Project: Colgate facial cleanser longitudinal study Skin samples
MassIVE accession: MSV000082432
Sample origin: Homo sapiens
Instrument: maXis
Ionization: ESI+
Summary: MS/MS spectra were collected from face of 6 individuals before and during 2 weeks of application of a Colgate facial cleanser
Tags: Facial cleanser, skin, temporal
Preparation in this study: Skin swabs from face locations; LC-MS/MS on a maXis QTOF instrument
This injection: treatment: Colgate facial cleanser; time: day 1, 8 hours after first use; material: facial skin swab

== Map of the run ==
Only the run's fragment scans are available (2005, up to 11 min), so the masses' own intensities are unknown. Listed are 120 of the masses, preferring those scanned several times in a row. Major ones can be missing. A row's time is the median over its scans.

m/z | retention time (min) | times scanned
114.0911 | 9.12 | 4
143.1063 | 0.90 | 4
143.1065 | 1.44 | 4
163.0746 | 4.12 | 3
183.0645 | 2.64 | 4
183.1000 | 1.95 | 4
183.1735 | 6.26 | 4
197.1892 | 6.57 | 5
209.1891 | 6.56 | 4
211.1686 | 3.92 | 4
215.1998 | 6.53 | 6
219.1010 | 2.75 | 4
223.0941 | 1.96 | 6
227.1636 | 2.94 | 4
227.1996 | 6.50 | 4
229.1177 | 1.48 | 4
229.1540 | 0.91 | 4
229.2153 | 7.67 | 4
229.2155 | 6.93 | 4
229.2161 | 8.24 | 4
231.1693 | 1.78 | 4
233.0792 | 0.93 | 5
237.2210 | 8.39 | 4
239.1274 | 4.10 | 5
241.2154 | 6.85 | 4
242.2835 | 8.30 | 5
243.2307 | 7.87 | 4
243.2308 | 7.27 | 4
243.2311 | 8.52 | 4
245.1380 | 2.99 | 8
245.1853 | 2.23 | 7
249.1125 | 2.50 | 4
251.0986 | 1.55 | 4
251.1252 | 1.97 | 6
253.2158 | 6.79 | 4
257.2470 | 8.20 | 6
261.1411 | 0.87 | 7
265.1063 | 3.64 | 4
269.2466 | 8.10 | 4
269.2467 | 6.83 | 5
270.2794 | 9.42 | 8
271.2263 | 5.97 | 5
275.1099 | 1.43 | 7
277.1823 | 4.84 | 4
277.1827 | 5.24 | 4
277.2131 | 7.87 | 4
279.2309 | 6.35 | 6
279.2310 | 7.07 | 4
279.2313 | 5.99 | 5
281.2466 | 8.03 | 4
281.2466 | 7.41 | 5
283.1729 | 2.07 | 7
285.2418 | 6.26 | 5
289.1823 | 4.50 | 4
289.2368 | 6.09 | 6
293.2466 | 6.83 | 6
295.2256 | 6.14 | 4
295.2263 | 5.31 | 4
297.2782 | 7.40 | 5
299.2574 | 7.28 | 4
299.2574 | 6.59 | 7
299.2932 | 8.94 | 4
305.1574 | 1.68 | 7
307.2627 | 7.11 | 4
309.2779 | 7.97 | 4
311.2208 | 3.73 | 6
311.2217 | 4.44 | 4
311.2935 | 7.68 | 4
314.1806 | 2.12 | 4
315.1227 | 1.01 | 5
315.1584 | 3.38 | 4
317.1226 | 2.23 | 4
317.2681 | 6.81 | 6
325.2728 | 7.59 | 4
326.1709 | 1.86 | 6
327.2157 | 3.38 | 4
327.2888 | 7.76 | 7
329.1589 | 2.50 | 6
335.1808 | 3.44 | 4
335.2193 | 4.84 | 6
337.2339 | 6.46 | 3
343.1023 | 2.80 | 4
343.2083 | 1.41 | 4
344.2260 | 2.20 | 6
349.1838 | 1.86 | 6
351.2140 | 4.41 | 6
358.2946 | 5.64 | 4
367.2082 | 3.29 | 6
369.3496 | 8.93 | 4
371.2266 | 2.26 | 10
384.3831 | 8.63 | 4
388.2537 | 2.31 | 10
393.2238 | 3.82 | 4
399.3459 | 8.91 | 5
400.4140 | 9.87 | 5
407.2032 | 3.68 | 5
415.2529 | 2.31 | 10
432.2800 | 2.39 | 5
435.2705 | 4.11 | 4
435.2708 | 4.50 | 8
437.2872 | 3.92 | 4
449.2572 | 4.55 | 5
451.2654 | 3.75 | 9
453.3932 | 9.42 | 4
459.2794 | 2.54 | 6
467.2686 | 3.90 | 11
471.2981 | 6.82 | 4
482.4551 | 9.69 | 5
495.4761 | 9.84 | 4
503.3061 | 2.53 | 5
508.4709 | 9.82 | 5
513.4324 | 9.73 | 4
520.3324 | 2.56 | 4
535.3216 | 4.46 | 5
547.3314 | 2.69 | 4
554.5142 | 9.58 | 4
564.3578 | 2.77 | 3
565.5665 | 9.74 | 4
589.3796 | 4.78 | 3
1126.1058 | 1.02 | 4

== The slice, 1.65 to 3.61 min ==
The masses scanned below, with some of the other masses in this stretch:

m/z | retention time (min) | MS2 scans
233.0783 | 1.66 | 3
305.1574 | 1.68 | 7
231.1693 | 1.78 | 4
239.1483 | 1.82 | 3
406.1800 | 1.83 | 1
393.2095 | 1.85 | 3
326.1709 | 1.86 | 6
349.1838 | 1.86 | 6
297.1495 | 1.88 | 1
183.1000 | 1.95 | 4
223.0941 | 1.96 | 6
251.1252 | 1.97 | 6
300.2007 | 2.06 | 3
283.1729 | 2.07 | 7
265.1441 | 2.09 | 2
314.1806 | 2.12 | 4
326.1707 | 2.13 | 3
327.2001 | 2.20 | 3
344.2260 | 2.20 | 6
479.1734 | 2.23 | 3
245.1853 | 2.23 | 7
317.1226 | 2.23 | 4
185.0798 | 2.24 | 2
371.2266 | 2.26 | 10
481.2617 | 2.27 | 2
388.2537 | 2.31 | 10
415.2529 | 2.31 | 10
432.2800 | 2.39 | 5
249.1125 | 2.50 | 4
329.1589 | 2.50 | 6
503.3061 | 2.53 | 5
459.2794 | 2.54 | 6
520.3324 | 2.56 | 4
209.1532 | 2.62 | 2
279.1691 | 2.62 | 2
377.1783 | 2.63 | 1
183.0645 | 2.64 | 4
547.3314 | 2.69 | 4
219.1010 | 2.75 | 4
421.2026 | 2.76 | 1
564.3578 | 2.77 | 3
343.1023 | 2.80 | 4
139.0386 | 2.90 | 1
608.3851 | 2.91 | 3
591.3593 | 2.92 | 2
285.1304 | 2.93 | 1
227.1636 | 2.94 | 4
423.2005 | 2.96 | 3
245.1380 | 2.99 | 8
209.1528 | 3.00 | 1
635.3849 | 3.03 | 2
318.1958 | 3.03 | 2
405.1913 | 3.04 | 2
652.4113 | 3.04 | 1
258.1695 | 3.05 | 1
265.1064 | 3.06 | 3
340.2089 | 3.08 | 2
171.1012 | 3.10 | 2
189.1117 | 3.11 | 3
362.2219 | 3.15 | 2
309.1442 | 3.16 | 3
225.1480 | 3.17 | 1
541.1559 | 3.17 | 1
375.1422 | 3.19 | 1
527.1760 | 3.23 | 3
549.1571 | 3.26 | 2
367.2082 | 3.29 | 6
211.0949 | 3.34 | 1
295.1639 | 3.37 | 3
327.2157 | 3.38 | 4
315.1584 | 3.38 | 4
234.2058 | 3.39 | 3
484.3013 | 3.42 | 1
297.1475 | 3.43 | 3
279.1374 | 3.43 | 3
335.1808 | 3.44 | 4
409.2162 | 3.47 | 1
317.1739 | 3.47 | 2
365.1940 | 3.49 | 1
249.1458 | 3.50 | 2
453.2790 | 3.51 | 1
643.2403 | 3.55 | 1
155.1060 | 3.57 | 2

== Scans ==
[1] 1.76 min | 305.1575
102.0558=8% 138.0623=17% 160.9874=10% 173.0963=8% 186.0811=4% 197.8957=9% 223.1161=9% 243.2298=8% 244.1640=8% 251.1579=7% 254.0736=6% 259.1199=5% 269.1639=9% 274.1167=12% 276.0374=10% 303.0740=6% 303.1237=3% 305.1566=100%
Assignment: Tentative composition C12H26NaO7+. This ion alone may not settle the call.

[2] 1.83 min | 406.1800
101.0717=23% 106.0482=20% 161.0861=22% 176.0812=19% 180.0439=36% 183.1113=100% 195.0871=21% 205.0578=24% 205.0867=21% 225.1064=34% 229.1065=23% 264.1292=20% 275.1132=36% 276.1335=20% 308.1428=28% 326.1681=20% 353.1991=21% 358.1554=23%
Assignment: Low-mass fragments fit 106.0482 C3H8NO3+, 101.0717 C4H9N2O+. Tentative formulas, best first: C20H28N3O4S+, score 0.10. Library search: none.

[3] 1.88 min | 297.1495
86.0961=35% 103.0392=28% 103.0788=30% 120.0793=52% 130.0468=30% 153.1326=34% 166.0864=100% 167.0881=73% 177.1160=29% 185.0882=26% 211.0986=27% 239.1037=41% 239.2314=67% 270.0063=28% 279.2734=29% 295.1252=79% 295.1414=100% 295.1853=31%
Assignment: Low-mass fragments fit 103.0392 C4H7O3+, 86.0961 C5H12N+. Commonly read as 86.0961 (leucine or isoleucine immonium), though other structures fit. Formula: undetermined. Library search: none.

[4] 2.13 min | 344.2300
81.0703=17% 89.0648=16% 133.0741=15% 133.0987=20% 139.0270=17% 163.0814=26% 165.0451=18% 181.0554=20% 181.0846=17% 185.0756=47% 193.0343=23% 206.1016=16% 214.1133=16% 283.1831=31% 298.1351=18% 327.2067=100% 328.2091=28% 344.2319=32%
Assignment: Low-mass fragments fit 81.0703 C6H9+. Formula: undetermined. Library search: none.

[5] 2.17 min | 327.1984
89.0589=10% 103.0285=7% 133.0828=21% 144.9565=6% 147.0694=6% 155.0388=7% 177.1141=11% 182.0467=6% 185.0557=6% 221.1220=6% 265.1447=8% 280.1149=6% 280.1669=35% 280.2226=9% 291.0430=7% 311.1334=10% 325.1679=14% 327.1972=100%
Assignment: Low-mass fragments fit 89.0589 C4H9O2+. Commonly read as 89.0589 (polyethylene glycol unit), though other structures fit. Formula: undetermined. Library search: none.

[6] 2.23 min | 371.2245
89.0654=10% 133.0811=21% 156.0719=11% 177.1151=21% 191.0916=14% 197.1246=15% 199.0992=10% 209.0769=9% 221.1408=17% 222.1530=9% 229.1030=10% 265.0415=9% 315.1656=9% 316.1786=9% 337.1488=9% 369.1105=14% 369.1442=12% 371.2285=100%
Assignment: Ion formula C16H35O9+; adduct and structure open. A better scan would help confirm this. Some main peaks are unassigned, so the spectrum may be mixed.

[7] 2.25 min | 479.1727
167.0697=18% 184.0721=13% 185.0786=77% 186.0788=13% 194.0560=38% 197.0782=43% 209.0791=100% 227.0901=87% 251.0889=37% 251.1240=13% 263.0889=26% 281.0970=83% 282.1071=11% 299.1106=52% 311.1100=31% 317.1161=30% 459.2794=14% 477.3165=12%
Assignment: Likely Kelampayoside A, COc1cc(OC2OC(COC3OCC(O)(CO)C3O)C(O)C(O)C2O)cc(OC)c1OC or a close isomer (C20H30O13, [M+H]+). Estimated probability 0.87. Class: Organooxygen compounds.
Annotated peaks: 167.0697: C9H11O3+ | 209.0791: C11H13O4+ | 227.0901: C11H15O5+ | 251.0889: C13H15O5+ | 263.0889: C14H15O5+ | 299.1106: C14H19O7+ | 311.1100: C15H19O7+
Possible structures for C20H30O13 [M+H]+ (probability): 0.24 Kelampayoside A, COc1cc(OC2OC(COC3OCC(O)(CO)C3O)C(O)C(O)C2O)cc(OC)c1OC | 0.03 COc1cc(OC2OC(COC3OCC(O)C(O)C3O)C(O)C(O)C2O)cc(OC)c1OC | 0.73 not listed

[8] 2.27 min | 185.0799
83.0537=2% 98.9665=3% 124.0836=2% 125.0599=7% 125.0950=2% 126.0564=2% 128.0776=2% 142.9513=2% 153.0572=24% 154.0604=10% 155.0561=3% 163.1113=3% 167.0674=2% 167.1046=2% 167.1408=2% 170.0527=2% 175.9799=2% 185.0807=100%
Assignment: Ion formula C9H13O4+; adduct and structure open. Possibly formed in the source.

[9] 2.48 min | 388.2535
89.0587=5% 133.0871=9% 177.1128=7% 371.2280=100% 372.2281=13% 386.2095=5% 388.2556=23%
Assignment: Likely Octaethylene glycol, OCCOCCOCCOCCOCCOCCOCCOCCO (C16H34O9, [M+NH4]+). Estimated probability 0.88. Class: Organooxygen compounds.
Annotated peaks: 89.0587: C4H9O2+ | 177.1128: C8H17O4+ | 371.2280: C16H35O9+ loss of NH3 | 388.2556: precursor
Possible structures for C16H34O9 [M+NH4]+ (probability): 0.88 Octaethylene glycol, OCCOCCOCCOCCOCCOCCOCCOCCO | 0.12 not listed

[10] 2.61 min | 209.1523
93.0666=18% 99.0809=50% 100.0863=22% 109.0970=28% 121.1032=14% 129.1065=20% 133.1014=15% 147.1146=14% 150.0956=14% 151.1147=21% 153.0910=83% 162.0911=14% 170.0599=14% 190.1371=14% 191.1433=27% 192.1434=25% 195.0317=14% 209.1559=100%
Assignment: Low-mass fragments fit 133.1014 C10H13+, 99.0809 C6H11O+. Formula: undetermined. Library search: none.

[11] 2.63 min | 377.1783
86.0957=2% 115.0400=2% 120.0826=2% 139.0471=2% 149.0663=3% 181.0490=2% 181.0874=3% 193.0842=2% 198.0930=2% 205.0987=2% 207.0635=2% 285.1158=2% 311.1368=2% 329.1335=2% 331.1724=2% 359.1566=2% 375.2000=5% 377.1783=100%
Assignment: Neutral losses: CH2O2 to 331.1724. Low-mass fragments fit 86.0957 C5H12N+. Commonly read as 86.0957 (leucine or isoleucine immonium), though other structures fit. Formula: undetermined. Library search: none.

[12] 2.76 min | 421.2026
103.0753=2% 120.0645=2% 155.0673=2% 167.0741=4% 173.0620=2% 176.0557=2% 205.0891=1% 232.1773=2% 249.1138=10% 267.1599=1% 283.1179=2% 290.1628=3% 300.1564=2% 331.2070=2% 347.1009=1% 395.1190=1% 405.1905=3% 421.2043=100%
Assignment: Tentative composition C17H34NaO10+. This ion alone may not settle the call.

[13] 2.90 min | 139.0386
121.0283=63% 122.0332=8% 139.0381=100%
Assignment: C7H7O3+; most likely C7H6O3 as [M+H]+. No structure assigned. A better scan would help confirm this. Estimated probability 0.80.
Annotated peaks: 121.0283: C7H5O2+ loss of H2O | 139.0381: precursor
Possible structures for C7H6O3 [M+H]+ (probability): 0.42 Salicylic acid, O=C(O)c1ccccc1O | 0.07 4-Hydroxybenzoic acid, O=C(O)c1ccc(O)cc1 | 0.51 not listed

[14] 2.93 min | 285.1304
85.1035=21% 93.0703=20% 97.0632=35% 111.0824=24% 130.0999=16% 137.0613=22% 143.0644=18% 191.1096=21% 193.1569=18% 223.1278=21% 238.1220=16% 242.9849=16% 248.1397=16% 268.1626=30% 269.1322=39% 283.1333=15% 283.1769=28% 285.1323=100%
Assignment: Low-mass fragments fit 93.0703 C7H9+. Formula: undetermined. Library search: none.

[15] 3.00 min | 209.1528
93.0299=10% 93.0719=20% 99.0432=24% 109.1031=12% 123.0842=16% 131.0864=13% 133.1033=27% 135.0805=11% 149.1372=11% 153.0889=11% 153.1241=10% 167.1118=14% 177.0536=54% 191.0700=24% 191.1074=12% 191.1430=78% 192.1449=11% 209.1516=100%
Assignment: C13H21O2+; most likely C13H20O2 as [M+H]+. No structure assigned.

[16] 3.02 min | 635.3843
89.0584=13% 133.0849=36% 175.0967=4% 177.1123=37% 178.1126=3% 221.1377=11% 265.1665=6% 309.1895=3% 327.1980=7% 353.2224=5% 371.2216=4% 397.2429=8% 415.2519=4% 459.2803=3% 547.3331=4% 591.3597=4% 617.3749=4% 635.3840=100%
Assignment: Tentatively HO-PEG14-OH, OCCOCCOCCOCCOCCOCCOCCOCCOCCOCCOCCOCCOCCOCCO (C28H58O15, [M+H]+). Estimated probability 0.66.
Annotated peaks: 89.0584: C4H9O2+ | 133.0849: C6H13O3+ | 175.0967: C8H15O4+ | 177.1123: C8H17O4+ | 221.1377: C10H21O5+ | 309.1895: C14H29O7+ | 327.1980: C14H31O8+ | 397.2429: C18H37O9+ | 415.2519: C18H39O10+ | 459.2803: C20H43O11+ | 547.3331: C24H51O13+ loss of C4H8O2 | 591.3597: C26H55O14+ loss of C2H4O | 617.3749: C28H57O14+ loss of H2O | 635.3840: precursor
Possible structures for C28H58O15 [M+H]+ (probability): 0.66 HO-PEG14-OH, OCCOCCOCCOCCOCCOCCOCCOCCOCCOCCOCCOCCOCCOCCO | 0.34 not listed

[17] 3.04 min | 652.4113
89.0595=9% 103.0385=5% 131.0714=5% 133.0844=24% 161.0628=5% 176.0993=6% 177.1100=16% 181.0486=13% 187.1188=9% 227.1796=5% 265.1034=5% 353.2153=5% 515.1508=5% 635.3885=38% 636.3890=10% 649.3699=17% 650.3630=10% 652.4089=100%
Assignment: Comes out with scan 16, and together they fit one molecule, C28H58O15, as [M+H]+ there and [M+NH4]+ here. The ion is then C28H62NO15+.

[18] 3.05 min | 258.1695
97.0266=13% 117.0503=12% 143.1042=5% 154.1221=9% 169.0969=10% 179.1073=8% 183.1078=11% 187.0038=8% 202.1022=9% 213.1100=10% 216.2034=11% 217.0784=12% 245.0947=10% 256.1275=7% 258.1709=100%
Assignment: Tentative composition C13H24NO4+. A better scan would help confirm this.

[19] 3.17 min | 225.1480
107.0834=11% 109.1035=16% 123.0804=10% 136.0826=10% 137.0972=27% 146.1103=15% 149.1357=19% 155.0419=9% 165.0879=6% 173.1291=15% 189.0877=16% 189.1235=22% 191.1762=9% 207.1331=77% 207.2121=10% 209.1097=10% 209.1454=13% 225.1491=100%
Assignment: Tentative composition C13H21O3+.

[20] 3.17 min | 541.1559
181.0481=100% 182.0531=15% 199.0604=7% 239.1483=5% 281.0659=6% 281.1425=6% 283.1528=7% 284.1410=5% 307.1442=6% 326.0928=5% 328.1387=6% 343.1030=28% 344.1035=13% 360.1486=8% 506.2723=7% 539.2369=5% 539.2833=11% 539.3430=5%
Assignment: Tentative composition C24H29O14+. Estimated probability 0.58.
Annotated peaks: 181.0481: C9H9O4+ | 199.0604: C9H11O5+ | 281.0659: C13H13O7+ | 283.1528: C15H23O5+ | 343.1030: C15H19O9+
Possible structures for C24H28O14 [M+H]+ (probability): 0.14 COc1cc(C(=O)OCC2OC(OC(=O)c3cc(OC)c(O)c(OC)c3)C(O)C(O)C2O)cc(OC)c1O | 0.13 COc1cc(C(=O)OCC2OC(Oc3c(OC)cc(C(=O)O)cc3OC)C(O)C(O)C2O)cc(OC)c1O | 0.73 not listed

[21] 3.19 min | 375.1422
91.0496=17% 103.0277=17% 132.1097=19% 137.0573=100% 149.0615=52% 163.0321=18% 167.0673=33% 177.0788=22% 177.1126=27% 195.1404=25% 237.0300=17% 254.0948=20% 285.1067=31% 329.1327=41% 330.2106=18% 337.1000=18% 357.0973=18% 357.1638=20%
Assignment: Ion formula C20H23O7+; adduct and structure open. A better scan would help confirm this. Some main peaks are unassigned, so the spectrum may be mixed.

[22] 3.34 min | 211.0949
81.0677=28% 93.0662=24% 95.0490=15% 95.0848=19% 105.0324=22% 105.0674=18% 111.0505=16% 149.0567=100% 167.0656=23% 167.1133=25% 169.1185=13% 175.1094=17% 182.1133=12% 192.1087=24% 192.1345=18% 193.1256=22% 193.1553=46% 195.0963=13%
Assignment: Tentative composition C11H15O4+. A better scan would help confirm this. Some main peaks are unassigned, so the spectrum may be mixed.

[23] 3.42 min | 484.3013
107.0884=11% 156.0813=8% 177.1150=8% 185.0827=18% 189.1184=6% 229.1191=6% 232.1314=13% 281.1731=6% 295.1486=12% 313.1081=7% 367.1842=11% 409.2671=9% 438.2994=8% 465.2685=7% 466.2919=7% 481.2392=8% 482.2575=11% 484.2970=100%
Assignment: Tentative composition C24H42N3O7+. This spectrum alone may not be enough to confirm it. Estimated probability 0.60.
Annotated peaks: 156.0813: C11H10N+ | 229.1191: C10H17N2O4+ | 232.1314: C14H18NO2+ | 281.1731: C16H25O4+ | 295.1486: C11H23N2O7+ | 367.1842: C18H27N2O6+ | 409.2671: C22H37N2O5+ loss of C2H5NO2 | 466.2919: C24H40N3O6+ loss of H2O | 484.2970: precursor

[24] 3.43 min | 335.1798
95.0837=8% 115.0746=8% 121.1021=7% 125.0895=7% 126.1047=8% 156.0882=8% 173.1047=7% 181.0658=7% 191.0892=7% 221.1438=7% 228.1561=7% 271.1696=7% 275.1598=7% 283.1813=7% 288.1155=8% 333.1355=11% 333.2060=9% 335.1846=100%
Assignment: Neutral losses: C2H4O2 to 275.1598. Low-mass fragments fit 121.1021 C9H13+. Formula: undetermined. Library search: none.

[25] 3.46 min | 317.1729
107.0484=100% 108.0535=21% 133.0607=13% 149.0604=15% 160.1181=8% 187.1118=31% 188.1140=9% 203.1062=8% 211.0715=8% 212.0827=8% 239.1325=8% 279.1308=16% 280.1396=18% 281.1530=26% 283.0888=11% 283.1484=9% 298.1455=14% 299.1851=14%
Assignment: Tentative composition C19H25O4+. Estimated probability 0.62.
Annotated peaks: 107.0484: C7H7O+ | 149.0604: C9H9O2+ | 187.1118: C13H15O+ | 203.1062: C13H15O2+ | 281.1530: C19H21O2+ loss of 2 H2O

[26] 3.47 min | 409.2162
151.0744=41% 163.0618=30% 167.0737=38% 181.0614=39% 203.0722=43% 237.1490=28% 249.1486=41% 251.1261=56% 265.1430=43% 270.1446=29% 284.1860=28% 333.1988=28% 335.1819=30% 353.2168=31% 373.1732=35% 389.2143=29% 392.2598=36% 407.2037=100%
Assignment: Tentative formulas, best first: C17H33N2O9+, score 0.10. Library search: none.

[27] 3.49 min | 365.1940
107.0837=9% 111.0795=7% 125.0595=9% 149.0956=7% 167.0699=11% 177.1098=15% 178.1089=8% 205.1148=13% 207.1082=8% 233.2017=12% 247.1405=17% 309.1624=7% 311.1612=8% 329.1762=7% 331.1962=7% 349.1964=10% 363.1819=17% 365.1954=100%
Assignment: C20H29O6+; most likely C20H28O6 as [M+H]+. No structure assigned.

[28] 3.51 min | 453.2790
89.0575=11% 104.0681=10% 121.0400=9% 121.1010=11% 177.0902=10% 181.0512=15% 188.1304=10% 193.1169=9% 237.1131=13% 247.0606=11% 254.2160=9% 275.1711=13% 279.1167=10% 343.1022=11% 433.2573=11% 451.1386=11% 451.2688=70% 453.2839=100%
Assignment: Low-mass fragments fit 121.1010 C9H13+. Formula: undetermined. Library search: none.

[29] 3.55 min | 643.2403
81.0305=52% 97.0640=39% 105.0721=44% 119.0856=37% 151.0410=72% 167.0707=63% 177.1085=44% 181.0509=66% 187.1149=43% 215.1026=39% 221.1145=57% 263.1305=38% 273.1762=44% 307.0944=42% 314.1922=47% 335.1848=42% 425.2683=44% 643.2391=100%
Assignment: Tentative composition C33H39O13+. A better scan would help confirm this. Some main peaks are unassigned, so the spectrum may be mixed.

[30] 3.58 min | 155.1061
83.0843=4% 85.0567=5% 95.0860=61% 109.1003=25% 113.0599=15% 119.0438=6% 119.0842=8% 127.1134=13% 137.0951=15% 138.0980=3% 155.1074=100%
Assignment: Ion formula C9H15O2+; adduct and structure open. Estimated probability 1.00.
Annotated peaks: 83.0843: C6H11+ loss of C3H4O2 | 95.0860: C7H11+ loss of C2H4O2 | 109.1003: C8H13+ loss of CH2O2 | 113.0599: C6H9O2+ loss of C3H6 | 119.0842: C9H11+ loss of 2 H2O | 137.0951: C9H13O+ loss of H2O | 155.1074: precursor

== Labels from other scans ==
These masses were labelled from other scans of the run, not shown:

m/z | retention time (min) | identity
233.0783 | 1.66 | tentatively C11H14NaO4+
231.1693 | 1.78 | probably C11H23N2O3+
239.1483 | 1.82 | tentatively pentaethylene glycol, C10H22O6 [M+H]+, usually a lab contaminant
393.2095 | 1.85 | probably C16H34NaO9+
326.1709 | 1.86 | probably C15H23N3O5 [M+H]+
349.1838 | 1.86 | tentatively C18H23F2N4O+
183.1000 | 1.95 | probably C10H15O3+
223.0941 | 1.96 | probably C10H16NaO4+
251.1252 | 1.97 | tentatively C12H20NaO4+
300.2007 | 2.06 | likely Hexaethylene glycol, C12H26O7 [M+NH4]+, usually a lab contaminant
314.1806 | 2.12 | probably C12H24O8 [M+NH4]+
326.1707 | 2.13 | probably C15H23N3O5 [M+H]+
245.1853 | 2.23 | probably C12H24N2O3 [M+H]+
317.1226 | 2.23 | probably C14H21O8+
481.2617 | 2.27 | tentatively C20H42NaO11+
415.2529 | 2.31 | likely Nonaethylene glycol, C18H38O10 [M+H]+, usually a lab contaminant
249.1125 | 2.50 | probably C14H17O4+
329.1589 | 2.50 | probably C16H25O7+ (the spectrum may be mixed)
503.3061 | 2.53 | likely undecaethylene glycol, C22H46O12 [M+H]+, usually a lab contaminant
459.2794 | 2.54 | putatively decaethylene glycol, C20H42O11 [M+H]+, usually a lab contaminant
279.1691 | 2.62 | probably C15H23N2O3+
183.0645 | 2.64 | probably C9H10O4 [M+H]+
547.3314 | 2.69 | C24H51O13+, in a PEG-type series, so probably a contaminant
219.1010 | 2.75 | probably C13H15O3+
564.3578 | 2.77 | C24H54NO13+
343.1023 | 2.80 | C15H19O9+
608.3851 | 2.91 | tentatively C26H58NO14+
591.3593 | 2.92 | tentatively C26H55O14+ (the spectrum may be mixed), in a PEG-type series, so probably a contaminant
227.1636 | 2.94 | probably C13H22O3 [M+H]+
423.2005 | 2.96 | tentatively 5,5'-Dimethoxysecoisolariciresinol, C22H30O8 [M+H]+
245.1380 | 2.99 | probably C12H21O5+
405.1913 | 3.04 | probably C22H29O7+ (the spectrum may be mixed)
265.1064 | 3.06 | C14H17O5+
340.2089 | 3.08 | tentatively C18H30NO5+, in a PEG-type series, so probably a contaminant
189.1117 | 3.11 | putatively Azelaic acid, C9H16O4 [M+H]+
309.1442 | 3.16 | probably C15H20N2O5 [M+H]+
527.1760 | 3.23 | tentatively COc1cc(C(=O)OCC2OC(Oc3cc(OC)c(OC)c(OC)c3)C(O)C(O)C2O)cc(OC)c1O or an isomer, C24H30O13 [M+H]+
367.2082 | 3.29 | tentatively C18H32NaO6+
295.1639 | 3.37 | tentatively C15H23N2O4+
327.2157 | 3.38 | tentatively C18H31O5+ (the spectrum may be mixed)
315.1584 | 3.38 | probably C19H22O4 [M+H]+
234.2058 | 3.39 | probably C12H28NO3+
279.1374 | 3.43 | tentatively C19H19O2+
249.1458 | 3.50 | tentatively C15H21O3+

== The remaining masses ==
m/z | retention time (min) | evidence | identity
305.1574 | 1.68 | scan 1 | tentatively C12H26NaO7+
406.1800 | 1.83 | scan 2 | unknown
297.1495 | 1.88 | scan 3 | unknown
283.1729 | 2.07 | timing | probably [M+H]+ of the molecule that gives 300.2007 (likely Hexaethylene glycol), usually a lab contaminant
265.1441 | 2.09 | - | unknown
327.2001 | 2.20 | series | probably an ethoxylated polymer, in a series 44.026 Da apart in neutral mass
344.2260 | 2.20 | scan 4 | unknown
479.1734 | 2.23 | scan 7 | likely Kelampayoside A or an isomer, C20H30O13 [M+H]+
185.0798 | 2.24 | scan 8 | probably C9H13O4+
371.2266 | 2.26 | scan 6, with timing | probably [M+H]+ of the molecule that gives 388.2537 (likely Octaethylene glycol), usually a lab contaminant
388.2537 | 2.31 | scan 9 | likely Octaethylene glycol, C16H34O9 [M+NH4]+, usually a lab contaminant
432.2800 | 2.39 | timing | probably [M+NH4]+ of the molecule that gives 415.2529 (likely Nonaethylene glycol), usually a lab contaminant
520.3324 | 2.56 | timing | probably [M+NH4]+ of the molecule that gives 503.3061 (likely undecaethylene glycol), usually a lab contaminant
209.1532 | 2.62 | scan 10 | unknown
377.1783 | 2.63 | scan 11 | unknown
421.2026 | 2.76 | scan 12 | tentatively C17H34NaO10+
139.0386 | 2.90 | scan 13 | probably C7H6O3 [M+H]+
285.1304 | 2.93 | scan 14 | unknown
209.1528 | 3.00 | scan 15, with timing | probably [M+H-H2O]+ of the molecule that gives 227.1636 (C13H22O3)
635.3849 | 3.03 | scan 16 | tentatively HO-PEG14-OH, C28H58O15 [M+H]+, usually a lab contaminant
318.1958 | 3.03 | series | probably an ethoxylated polymer, in a series 44.026 Da apart in neutral mass
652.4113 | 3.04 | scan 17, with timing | probably [M+NH4]+ of the molecule that gives 635.3849 (tentatively HO-PEG14-OH), usually a lab contaminant
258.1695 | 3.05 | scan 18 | tentatively C13H24NO4+
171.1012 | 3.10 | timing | probably [M+H-H2O]+ of the molecule that gives 189.1117 (putatively Azelaic acid)
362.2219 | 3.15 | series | probably an ethoxylated polymer, in a series 44.026 Da apart in neutral mass
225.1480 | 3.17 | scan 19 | tentatively C13H21O3+
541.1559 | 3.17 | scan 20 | tentatively C24H29O14+
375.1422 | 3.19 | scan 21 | probably C20H23O7+ (the spectrum may be mixed)
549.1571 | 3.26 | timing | probably [M+Na]+ of the molecule that gives 527.1760 (C24H30O13)
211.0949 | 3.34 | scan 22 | tentatively C11H15O4+ (the spectrum may be mixed)
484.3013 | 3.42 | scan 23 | tentatively C24H42N3O7+
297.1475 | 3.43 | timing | probably [M+H-H2O]+ of the molecule that gives 315.1584 (C19H22O4)
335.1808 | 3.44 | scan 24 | unknown
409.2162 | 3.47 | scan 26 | unknown
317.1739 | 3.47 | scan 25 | tentatively C19H25O4+
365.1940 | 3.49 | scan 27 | probably C20H28O6 [M+H]+
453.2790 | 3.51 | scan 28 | unknown
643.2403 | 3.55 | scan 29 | tentatively C33H39O13+ (the spectrum may be mixed)
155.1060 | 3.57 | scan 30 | C9H15O2+

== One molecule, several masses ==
- At 2.06 min, 2 masses probably come from one molecule, likely Hexaethylene glycol (C12H26O7), usually a lab contaminant: 300.2007 [M+NH4]+ and 283.1729 [M+H]+.
- At 2.31 min, 2 masses probably come from one molecule, likely Octaethylene glycol (C16H34O9), usually a lab contaminant: 388.2537 [M+NH4]+ and 371.2266 [M+H]+.
- At 2.31 min, 2 masses probably come from one molecule, likely Nonaethylene glycol (C18H38O10), usually a lab contaminant: 415.2529 [M+H]+ and 432.2800 [M+NH4]+.
- At 2.53 min, 2 masses probably come from one molecule, likely undecaethylene glycol (C22H46O12), usually a lab contaminant: 503.3061 [M+H]+ and 520.3324 [M+NH4]+.
- At 2.94 min, 2 masses probably come from one molecule, C13H22O3: 227.1636 [M+H]+ and 209.1528 [M+H-H2O]+.
- At 3.03 min, 2 masses probably come from one molecule, tentatively HO-PEG14-OH (C28H58O15), usually a lab contaminant: 635.3849 [M+H]+ and 652.4113 [M+NH4]+.
- At 3.11 min, 2 masses probably come from one molecule, putatively Azelaic acid (C9H16O4): 189.1117 [M+H]+ and 171.1012 [M+H-H2O]+.
- At 3.23 min, 2 masses probably come from one molecule, tentatively COc1cc(C(=O)OCC2OC(Oc3cc(OC)c(OC)c(OC)c3)C(O)C(O)C2O)cc(OC)c1O or an isomer (C24H30O13): 527.1760 [M+H]+ and 549.1571 [M+Na]+.
- At 3.38 min, 2 masses probably come from one molecule, C19H22O4: 315.1584 [M+H]+ and 297.1475 [M+H-H2O]+.